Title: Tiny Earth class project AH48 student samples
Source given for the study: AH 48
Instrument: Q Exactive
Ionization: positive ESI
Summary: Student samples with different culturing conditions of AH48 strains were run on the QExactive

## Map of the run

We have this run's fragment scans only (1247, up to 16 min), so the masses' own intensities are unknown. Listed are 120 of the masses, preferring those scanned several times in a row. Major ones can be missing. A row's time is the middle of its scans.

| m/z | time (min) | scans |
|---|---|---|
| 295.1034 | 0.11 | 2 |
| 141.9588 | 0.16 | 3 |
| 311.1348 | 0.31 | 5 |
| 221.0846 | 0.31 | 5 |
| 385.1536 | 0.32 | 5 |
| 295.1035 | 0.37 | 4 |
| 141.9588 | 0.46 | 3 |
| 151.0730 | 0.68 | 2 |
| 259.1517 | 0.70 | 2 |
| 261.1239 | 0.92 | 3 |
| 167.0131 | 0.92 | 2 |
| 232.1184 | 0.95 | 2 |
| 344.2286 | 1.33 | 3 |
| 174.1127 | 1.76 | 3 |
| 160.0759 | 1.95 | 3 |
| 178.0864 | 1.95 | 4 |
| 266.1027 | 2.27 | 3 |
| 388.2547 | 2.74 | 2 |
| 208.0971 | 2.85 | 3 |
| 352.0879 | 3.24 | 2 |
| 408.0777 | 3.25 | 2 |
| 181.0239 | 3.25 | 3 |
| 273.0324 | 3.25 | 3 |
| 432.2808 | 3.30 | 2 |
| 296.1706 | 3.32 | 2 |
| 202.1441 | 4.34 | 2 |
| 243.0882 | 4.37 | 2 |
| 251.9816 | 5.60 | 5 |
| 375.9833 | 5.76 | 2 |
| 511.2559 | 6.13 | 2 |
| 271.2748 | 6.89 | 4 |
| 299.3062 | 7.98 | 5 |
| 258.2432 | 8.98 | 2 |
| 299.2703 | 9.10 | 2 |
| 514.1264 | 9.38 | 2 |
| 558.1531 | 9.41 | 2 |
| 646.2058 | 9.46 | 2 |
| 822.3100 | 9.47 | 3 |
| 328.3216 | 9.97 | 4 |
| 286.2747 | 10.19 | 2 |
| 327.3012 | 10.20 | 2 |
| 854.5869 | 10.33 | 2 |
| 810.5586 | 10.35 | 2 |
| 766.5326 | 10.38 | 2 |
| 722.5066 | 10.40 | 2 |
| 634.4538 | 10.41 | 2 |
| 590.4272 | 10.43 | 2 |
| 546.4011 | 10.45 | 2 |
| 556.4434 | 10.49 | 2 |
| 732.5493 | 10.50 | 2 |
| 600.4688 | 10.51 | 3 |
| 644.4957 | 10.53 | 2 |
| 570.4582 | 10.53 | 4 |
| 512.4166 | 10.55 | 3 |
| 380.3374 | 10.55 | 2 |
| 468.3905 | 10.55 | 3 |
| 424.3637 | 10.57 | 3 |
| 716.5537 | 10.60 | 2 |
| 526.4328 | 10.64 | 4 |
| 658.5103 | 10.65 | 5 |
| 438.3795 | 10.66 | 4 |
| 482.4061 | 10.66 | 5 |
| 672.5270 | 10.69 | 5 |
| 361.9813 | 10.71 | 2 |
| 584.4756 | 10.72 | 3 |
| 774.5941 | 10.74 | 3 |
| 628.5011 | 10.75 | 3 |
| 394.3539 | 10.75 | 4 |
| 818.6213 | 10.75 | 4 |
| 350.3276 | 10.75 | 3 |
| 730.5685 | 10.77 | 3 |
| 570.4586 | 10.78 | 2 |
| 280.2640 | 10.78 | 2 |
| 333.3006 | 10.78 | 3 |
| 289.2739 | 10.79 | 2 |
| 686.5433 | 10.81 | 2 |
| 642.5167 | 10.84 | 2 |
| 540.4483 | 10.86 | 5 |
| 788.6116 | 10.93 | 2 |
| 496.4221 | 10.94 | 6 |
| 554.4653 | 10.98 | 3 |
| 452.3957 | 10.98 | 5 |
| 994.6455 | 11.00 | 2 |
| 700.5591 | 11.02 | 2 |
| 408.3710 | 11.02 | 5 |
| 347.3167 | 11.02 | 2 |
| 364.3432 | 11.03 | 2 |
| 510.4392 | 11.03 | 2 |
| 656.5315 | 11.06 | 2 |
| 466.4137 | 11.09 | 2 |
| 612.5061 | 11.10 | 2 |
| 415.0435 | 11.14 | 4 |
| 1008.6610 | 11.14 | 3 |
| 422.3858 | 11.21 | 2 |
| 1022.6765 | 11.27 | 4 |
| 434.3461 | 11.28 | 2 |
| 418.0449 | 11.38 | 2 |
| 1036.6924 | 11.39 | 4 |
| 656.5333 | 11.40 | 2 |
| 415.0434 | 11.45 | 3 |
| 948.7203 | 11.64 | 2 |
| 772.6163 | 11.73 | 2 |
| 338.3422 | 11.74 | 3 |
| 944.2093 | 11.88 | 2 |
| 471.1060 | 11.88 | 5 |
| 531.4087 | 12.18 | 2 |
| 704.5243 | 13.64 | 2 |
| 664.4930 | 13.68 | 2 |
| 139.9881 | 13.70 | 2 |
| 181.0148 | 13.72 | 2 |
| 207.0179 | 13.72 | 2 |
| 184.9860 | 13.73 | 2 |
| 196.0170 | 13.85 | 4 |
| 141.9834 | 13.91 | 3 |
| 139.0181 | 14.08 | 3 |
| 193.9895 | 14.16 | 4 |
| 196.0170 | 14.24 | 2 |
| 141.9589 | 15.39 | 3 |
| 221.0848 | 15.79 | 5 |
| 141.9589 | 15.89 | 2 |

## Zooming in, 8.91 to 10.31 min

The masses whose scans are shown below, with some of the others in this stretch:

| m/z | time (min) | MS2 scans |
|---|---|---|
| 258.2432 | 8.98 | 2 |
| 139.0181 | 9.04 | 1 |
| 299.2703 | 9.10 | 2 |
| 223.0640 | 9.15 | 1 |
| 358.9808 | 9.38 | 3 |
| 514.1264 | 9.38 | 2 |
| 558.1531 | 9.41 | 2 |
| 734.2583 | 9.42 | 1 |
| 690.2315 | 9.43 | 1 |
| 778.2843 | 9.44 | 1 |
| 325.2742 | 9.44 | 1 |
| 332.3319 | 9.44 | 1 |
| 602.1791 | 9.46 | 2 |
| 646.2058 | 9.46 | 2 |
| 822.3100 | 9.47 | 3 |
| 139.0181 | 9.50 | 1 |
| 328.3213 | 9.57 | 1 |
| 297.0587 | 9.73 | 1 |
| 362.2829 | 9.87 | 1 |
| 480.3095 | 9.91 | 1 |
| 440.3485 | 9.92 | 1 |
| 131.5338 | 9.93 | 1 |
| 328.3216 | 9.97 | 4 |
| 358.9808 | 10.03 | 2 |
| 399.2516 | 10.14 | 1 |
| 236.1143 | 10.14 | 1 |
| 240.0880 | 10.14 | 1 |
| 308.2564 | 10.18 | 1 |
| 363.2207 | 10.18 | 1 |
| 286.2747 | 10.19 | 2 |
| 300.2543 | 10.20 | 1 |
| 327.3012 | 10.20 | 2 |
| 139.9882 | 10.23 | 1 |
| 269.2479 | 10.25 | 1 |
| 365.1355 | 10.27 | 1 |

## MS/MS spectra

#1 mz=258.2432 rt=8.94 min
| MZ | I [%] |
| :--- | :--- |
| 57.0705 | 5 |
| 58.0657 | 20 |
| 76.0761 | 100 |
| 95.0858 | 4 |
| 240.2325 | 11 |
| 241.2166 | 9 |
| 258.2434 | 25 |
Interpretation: Putatively Lauric isopropanolamide (C15H31NO2, [M+H]+): CCCCCCCCCCCC(=O)NCC(C)O Chain isomers are possible. (Lipids and lipid-like molecules > Fatty Acyls).
Annotated peaks:
258.2434 precursor
241.2166 C15H29O2+ loss of NH3
240.2325 C15H30NO+ loss of H2O
95.0858 C7H11+
76.0761 C3H10NO+ loss of C12H22O
58.0657 C3H8N+
57.0705 C4H9+

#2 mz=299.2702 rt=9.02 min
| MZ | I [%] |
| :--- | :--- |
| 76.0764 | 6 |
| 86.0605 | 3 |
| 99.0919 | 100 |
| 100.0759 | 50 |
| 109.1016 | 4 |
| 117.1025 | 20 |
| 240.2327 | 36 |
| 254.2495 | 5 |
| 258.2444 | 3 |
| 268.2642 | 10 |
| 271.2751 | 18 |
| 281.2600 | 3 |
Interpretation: C17H35N2O2+; most likely C17H34N2O2 as [M+H]+. No structure assigned. Confidence 0.93.
Annotated peaks:
271.2751 C16H35N2O+ loss of CO
240.2327 C15H30NO+ loss of C2H5NO
117.1025 C5H13N2O+ loss of C12H22O
100.0759 C5H10NO+ loss of C12H25NO
99.0919 C5H11N2+
76.0764 C3H10NO+
Structure candidates for C17H34N2O2 [M+H]+, most likely first:
CCCCCCCCCCCC(=O)NCCCN(C)C=O (in silico), p=8%
CCCCCCCCCCCC(=O)NCCCCNC=O (in silico), p=3%
other, p=89%

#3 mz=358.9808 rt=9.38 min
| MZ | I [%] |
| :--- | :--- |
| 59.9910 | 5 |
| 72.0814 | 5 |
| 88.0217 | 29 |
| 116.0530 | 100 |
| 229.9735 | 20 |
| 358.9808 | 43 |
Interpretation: Likely aluminium adduct ion: AlC15H8O7S+. Confidence 0.62.

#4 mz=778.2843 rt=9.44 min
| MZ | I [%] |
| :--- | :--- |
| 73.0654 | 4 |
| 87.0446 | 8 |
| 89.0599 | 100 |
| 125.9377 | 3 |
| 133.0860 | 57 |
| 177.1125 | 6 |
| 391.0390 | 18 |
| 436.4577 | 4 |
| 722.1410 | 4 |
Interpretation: Not annotated.

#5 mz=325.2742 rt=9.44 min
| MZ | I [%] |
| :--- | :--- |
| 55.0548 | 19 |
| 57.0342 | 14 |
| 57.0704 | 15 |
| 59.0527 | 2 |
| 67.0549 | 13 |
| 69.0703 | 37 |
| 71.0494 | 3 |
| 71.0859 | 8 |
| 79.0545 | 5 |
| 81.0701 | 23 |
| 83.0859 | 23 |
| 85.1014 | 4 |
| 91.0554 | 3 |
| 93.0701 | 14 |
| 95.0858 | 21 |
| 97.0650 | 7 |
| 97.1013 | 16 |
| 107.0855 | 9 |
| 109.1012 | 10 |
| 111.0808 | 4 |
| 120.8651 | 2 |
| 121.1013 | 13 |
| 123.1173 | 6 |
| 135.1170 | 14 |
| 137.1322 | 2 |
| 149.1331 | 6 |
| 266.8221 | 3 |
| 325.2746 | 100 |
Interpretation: Ion formula C20H37O3+; adduct and structure open. Confidence 1.00. Likely class: Glycerolipids.
Annotated peaks:
325.2746 precursor
149.1331 C11H17+ loss of C9H20O3
137.1322 C10H17+ loss of C10H20O3
135.1170 C10H15+ loss of C10H22O3
123.1173 C9H15+
121.1013 C9H13+
111.0808 C7H11O+
109.1012 C8H13+
107.0855 C8H11+
97.1013 C7H13+
97.0650 C6H9O+
95.0858 C7H11+
93.0701 C7H9+
85.1014 C6H13+
83.0859 C6H11+
81.0701 C6H9+
79.0545 C6H7+
71.0859 C5H11+
71.0494 C4H7O+
69.0703 C5H9+
67.0549 C5H7+
57.0704 C4H9+
57.0342 C3H5O+
55.0548 C4H7+

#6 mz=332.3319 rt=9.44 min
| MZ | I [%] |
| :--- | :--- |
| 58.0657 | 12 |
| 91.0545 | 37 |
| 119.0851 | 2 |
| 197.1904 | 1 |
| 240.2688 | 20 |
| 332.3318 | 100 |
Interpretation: Ion formula C23H42N+; adduct and structure open. Confidence 1.00. Likely class: Benzene and substituted derivatives.
Annotated peaks:
332.3318 precursor
240.2688 C16H34N+ loss of C7H8
119.0851 C9H11+
91.0545 C7H7+
58.0657 C3H8N+

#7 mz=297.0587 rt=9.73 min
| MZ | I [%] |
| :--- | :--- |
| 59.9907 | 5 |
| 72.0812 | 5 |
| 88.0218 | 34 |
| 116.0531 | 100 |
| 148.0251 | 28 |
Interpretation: C10H20N2S4, seen as [M+H]+. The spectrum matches Disulfiram, CCN(CC)C(=S)SSC(=S)N(CC)CC (MSI level 2). Compound class: Organic nitrogen compounds / Organonitrogen compounds.

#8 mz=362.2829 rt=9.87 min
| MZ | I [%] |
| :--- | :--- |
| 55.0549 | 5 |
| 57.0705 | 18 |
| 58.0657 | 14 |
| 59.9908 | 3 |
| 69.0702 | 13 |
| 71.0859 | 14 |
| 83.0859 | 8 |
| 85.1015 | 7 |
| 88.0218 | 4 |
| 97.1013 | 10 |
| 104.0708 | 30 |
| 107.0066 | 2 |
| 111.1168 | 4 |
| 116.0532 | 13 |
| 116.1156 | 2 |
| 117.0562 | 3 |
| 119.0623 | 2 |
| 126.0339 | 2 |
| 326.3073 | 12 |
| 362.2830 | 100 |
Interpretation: Tentative composition C20H41ClNO2+. Confidence 0.53.
Annotated peaks:
362.2830 precursor
326.3073 C20H40NO2+ loss of HCl
119.0623 C6H12Cl+
111.1168 C8H15+
104.0708 C4H10NO2+
97.1013 C7H13+
85.1015 C6H13+
83.0859 C6H11+
71.0859 C5H11+
69.0702 C5H9+
58.0657 C3H8N+
57.0705 C4H9+
55.0549 C4H7+

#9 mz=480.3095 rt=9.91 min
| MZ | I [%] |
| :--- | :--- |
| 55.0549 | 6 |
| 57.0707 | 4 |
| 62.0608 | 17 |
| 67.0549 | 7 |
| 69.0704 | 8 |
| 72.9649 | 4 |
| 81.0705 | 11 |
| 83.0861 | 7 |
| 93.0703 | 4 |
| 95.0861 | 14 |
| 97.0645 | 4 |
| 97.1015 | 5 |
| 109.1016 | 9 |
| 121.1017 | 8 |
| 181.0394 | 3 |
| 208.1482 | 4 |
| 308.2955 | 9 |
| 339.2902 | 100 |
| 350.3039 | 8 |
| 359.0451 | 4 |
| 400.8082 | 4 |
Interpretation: [M+H]+ of LPE 18:1, C23H46NO7P (rule-based lipid annotation).
Annotated peaks:
339.2902 C21H39O3+ loss of C2H8NO4P
308.2955 C20H38NO+ loss of C3H9O6P
121.1017 C9H13+
109.1016 C8H13+
97.1015 C7H13+
95.0861 C7H11+
93.0703 C7H9+
83.0861 C6H11+
81.0705 C6H9+
69.0704 C5H9+
67.0549 C5H7+
62.0608 C2H8NO+
55.0549 C4H7+

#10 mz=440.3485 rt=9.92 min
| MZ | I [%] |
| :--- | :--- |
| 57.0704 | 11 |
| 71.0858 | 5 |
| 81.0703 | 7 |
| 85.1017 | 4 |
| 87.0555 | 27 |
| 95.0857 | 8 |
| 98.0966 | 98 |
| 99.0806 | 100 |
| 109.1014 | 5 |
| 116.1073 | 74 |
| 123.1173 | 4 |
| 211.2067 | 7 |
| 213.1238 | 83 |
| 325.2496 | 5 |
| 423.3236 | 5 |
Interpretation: Tentative composition C24H46N3O4+. Confidence 0.65.
Annotated peaks:
423.3236 C24H43N2O4+ loss of NH3
325.2496 C18H33N2O3+ loss of C6H13NO
213.1238 C10H17N2O3+
211.2067 C14H27O+
123.1173 C9H15+
116.1073 C6H14NO+
109.1014 C8H13+
99.0806 C6H11O+
98.0966 C6H12N+
95.0857 C7H11+
87.0555 C3H7N2O+
81.0703 C6H9+
71.0858 C5H11+
57.0704 C4H9+
Structure candidates for C24H45N3O4 [M+H]+, most likely first:
N1-((S)-5-oxohexan-2-yl)-2-tetradecanamidosuccinamide, CCCCCCCCCCCCCC(=O)NC(CC(N)=O)C(=O)NC(C)CCC(C)=O, p=13%
other, p=87%

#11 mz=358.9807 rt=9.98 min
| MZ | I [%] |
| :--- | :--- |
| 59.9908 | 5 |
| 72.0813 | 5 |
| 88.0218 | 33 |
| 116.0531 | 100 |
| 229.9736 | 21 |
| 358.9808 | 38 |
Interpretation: Likely aluminium adduct ion: AlC15H8O7S+. Confidence 0.62.

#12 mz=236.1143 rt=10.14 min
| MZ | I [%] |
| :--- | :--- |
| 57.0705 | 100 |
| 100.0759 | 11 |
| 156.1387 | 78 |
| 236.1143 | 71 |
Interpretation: Tentative formulas, best first: C10H22NOS2+ 0.89. The first would be C10H21NOS2 as [M+H]+. If C10H22NOS2+: assigned product ions: 156.1387 C9H18NO+, 100.0759 C5H10NO+, 57.0705 C4H9+.

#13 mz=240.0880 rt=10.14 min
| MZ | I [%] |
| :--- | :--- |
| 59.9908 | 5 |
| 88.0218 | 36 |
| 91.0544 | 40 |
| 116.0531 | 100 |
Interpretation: [M+H]+ of C12H17NS2; best candidate, uncertain: benzyl N,N-diethylcarbamodithioate, CCN(CC)C(=S)SCc1ccccc1. Confidence 0.69. Likely class: Benzene and substituted derivatives.
Annotated peaks:
116.0531 C5H10NS+ loss of C7H8S
91.0544 C7H7+ loss of C5H11NS2
88.0218 C3H6NS+ loss of C9H12S
59.9908 CH2NS+ loss of C11H16S
Structure candidates for C12H17NS2 [M+H]+, most likely first:
benzyl N,N-diethylcarbamodithioate, CCN(CC)C(=S)SCc1ccccc1, p=69%
(4-methylphenyl) N,N-diethylcarbamodithioate, CCN(CC)C(=S)Sc1ccc(C)cc1, p=4%
other, p=27%

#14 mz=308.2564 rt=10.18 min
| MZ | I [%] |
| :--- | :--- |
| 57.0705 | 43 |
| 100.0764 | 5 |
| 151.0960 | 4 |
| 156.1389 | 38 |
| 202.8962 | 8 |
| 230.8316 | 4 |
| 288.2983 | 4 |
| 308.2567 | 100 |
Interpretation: [M+Na]+ of C17H35NO2; a weak lead is N-(2-hydroxypropyl)tetradecanamide, CCCCCCCCCCCCCC(=O)NCC(C)O or something close to it. Confidence 0.53. Likely class: Fatty Acyls. Another ion of the same compound would help confirm this.
Annotated peaks:
308.2567 precursor
156.1389 C9H18NO+ loss of C8H17NaO
100.0764 C5H10NO+
57.0705 C4H9+

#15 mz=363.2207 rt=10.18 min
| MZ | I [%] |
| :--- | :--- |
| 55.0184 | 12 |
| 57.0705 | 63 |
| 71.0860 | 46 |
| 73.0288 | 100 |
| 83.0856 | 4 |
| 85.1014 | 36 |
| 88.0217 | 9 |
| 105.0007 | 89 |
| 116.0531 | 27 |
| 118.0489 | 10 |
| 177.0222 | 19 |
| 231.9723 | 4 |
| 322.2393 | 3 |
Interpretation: Tentative composition C18H35O5S+. Confidence 0.80.
Annotated peaks:
177.0222 C6H9O4S+ loss of C12H26O
105.0007 C3H5O2S+
85.1014 C6H13+
73.0288 C3H5O2+
71.0860 C5H11+
57.0705 C4H9+
55.0184 C3H3O+
Structure candidates for C18H34O5S [M+H]+, most likely first:
CCCCCCCCCCCCOC(=O)CCS(=O)CCC(=O)O (in silico), p=17%
other, p=83%

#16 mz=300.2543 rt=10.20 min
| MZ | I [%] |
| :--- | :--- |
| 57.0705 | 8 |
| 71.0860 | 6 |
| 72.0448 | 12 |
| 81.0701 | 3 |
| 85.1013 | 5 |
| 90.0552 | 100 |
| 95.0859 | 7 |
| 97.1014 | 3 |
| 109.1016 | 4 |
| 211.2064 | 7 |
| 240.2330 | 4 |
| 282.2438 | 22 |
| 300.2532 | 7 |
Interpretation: C17H34NO3+; most likely C17H33NO3 as [M+H]+. No structure assigned. Confidence 0.98. Likely class: Carboxylic acids and derivatives.
Annotated peaks:
300.2532 precursor
282.2438 C17H32NO2+ loss of H2O
240.2330 C15H30NO+ loss of C2H4O2
211.2064 C14H27O+ loss of C3H7NO2
109.1016 C8H13+ loss of C9H21NO3
95.0859 C7H11+
90.0552 C3H8NO2+
85.1013 C6H13+
72.0448 C3H6NO+
71.0860 C5H11+
57.0705 C4H9+
Structure candidates for C17H33NO3 [M+H]+, most likely first:
3-(tetradecanoylamino)propanoic acid, CCCCCCCCCCCCCC(=O)NCCC(=O)O, p=37%
other, p=63%

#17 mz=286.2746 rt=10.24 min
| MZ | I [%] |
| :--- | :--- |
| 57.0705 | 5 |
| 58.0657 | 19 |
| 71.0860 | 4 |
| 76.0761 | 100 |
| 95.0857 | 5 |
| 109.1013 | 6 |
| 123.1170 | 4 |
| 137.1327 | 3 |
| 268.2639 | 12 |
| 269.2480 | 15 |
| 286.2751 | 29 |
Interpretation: Comes out with scan 14, and the two masses fit one molecule, C17H35NO2, as [M+Na]+ there and [M+H]+ here. [M+H]+ of C17H35NO2; a weak lead is N-(2-hydroxypropyl)tetradecanamide, CCCCCCCCCCCCCC(=O)NCC(C)O or something close to it. Confidence 0.60. Likely class: Fatty Acyls.
Annotated peaks:
286.2751 precursor
269.2480 C17H33O2+ loss of NH3
268.2639 C17H34NO+ loss of H2O
109.1013 C8H13+
95.0857 C7H11+
76.0761 C3H10NO+
71.0860 C5H11+
58.0657 C3H8N+
57.0705 C4H9+

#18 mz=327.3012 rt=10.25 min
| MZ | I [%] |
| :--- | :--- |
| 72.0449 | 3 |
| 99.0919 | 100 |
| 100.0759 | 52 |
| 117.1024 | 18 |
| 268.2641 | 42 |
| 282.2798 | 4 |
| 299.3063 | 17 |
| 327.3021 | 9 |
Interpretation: C19H39N2O2+; most likely C19H38N2O2 as [M+H]+. No structure assigned. Confidence 0.94.
Annotated peaks:
327.3021 precursor
299.3063 C18H39N2O+ loss of CO
282.2798 C18H36NO+ loss of CH3NO
268.2641 C17H34NO+ loss of C2H5NO
117.1024 C5H13N2O+
100.0759 C5H10NO+
99.0919 C5H11N2+
Structure candidates for C19H38N2O2 [M+H]+, most likely first:
CCCCCCCCCCCCCC(=O)NCCCCNC=O (in silico), p=7%
CCCCCCCCCCCCCC(=O)NCCCNC(C)=O (in silico), p=3%
CCCCCCCCCCCCCC(=O)NCCCN(C)C=O (in silico), p=3%
other, p=87%

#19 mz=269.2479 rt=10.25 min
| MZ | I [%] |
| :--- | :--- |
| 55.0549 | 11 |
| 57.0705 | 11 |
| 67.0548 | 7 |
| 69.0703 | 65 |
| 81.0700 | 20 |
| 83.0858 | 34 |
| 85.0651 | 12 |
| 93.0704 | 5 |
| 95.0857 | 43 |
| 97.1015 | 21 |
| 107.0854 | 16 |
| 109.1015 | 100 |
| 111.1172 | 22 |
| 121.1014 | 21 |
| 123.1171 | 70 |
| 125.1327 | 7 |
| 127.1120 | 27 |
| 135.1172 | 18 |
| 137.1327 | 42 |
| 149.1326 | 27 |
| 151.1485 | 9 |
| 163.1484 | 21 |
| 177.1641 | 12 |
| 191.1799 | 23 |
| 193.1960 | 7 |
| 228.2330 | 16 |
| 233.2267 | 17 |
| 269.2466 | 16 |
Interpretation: C17H33O2+; most likely C17H32O2 as [M+H]+. No structure assigned. Confidence 0.86.
Annotated peaks:
269.2466 precursor
233.2267 C17H29+ loss of 2 H2O
193.1960 C14H25+ loss of C3H8O2
191.1799 C14H23+
151.1485 C11H19+ loss of C6H14O2
137.1327 C10H17+ loss of C7H16O2
135.1172 C10H15+
127.1120 C8H15O+ loss of C9H18O
125.1327 C9H17+ loss of C8H16O2
123.1171 C9H15+ loss of C8H18O2
121.1014 C9H13+
111.1172 C8H15+ loss of C9H18O2
109.1015 C8H13+ loss of C9H20O2
107.0854 C8H11+
97.1015 C7H13+ loss of C10H20O2
95.0857 C7H11+ loss of C10H22O2
93.0704 C7H9+
85.0651 C5H9O+ loss of C12H24O
83.0858 C6H11+ loss of C11H22O2
81.0700 C6H9+ loss of C11H24O2
69.0703 C5H9+
67.0548 C5H7+
57.0705 C4H9+
55.0549 C4H7+
Structure candidates for C17H32O2 [M+H]+, most likely first:
CC(O)CC1C(C)(O)CCC2C(C)(C)CCCC21C, p=16%
other, p=84%

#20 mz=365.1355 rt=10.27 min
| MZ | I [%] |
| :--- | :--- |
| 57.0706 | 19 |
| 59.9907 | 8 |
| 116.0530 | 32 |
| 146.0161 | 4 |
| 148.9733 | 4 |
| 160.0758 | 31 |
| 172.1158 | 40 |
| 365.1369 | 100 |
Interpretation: Tentative formulas, best first: C18H25N2O2S2+ 0.76. The first would be C18H24N2O2S2 as [M+H]+. If C18H25N2O2S2+: assigned ions: 172.1158 C9H18NS+, 160.0758 C10H10NO+, 148.9733 C4H5O2S2+, 116.0530 C5H10NS+, 59.9907 CH2NS+, 57.0706 C4H9+.

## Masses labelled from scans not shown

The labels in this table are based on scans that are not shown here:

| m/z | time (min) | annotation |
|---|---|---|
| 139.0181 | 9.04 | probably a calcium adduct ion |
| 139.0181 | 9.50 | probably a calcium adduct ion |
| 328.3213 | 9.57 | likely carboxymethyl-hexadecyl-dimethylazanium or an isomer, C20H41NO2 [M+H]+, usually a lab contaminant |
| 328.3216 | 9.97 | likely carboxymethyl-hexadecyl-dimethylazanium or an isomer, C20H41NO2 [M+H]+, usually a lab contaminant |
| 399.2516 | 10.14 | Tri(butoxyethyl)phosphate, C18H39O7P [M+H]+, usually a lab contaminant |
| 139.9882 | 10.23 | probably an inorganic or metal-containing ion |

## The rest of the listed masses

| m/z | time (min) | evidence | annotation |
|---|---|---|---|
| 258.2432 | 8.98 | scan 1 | putatively Lauric isopropanolamide or an isomer, C15H31NO2 [M+H]+ |
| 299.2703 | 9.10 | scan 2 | probably C17H34N2O2 [M+H]+ |
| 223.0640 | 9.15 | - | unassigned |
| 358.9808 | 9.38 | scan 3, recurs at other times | probably an aluminium adduct ion (perhaps background, or a peak's tail) |
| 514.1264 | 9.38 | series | probably an ethoxylated polymer, one of a series with steps of C2H4O |
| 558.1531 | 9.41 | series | probably an ethoxylated polymer, one of a series with steps of C2H4O |
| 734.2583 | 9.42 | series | probably an ethoxylated polymer, one of a series with steps of C2H4O |
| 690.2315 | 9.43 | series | probably an ethoxylated polymer, one of a series with steps of C2H4O |
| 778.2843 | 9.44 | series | probably an ethoxylated polymer, one of a series with steps of C2H4O |
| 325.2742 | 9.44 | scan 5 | C20H37O3+ |
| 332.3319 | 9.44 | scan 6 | C23H42N+ |
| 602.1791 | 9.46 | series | probably an ethoxylated polymer, one of a series with steps of C2H4O |
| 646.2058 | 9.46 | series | probably an ethoxylated polymer, one of a series with steps of C2H4O |
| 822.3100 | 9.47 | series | probably an ethoxylated polymer, one of a series with steps of C2H4O |
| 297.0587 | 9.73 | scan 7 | putatively Disulfiram, C10H20N2S4 [M+H]+ |
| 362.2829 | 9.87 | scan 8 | tentatively C20H41ClNO2+ |
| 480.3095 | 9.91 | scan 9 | LPE 18:1, C23H46NO7P [M+H]+ |
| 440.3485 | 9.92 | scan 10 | tentatively C24H46N3O4+ |
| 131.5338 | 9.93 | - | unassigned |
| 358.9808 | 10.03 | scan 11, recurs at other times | probably an aluminium adduct ion (perhaps background, or a peak's tail) |
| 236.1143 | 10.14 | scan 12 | unassigned |
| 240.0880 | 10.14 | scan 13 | tentatively benzyl N,N-diethylcarbamodithioate, C12H17NS2 [M+H]+ |
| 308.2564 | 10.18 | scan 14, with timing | probably [M+Na]+ of the molecule that gives 286.2747 (tentatively N-(2-hydroxypropyl)tetradecanamide or an isomer), usually a lab contaminant |
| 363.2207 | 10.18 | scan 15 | tentatively C18H35O5S+ |
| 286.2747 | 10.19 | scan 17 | tentatively N-(2-hydroxypropyl)tetradecanamide or an isomer, C17H35NO2 [M+H]+, usually a lab contaminant |
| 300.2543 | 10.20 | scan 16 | probably C17H33NO3 [M+H]+ |
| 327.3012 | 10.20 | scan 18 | probably C19H38N2O2 [M+H]+ |
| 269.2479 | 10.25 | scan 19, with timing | probably [M+H-NH3]+ of the molecule that gives 286.2747 (tentatively N-(2-hydroxypropyl)tetradecanamide or an isomer), usually a lab contaminant |
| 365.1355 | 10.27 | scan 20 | unassigned |

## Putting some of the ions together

- At 10.19 min, 3 masses probably come from one molecule, tentatively N-(2-hydroxypropyl)tetradecanamide or an isomer (C17H35NO2), usually a lab contaminant: 286.2747 [M+H]+, 308.2564 [M+Na]+ and 269.2479 [M+H-NH3]+.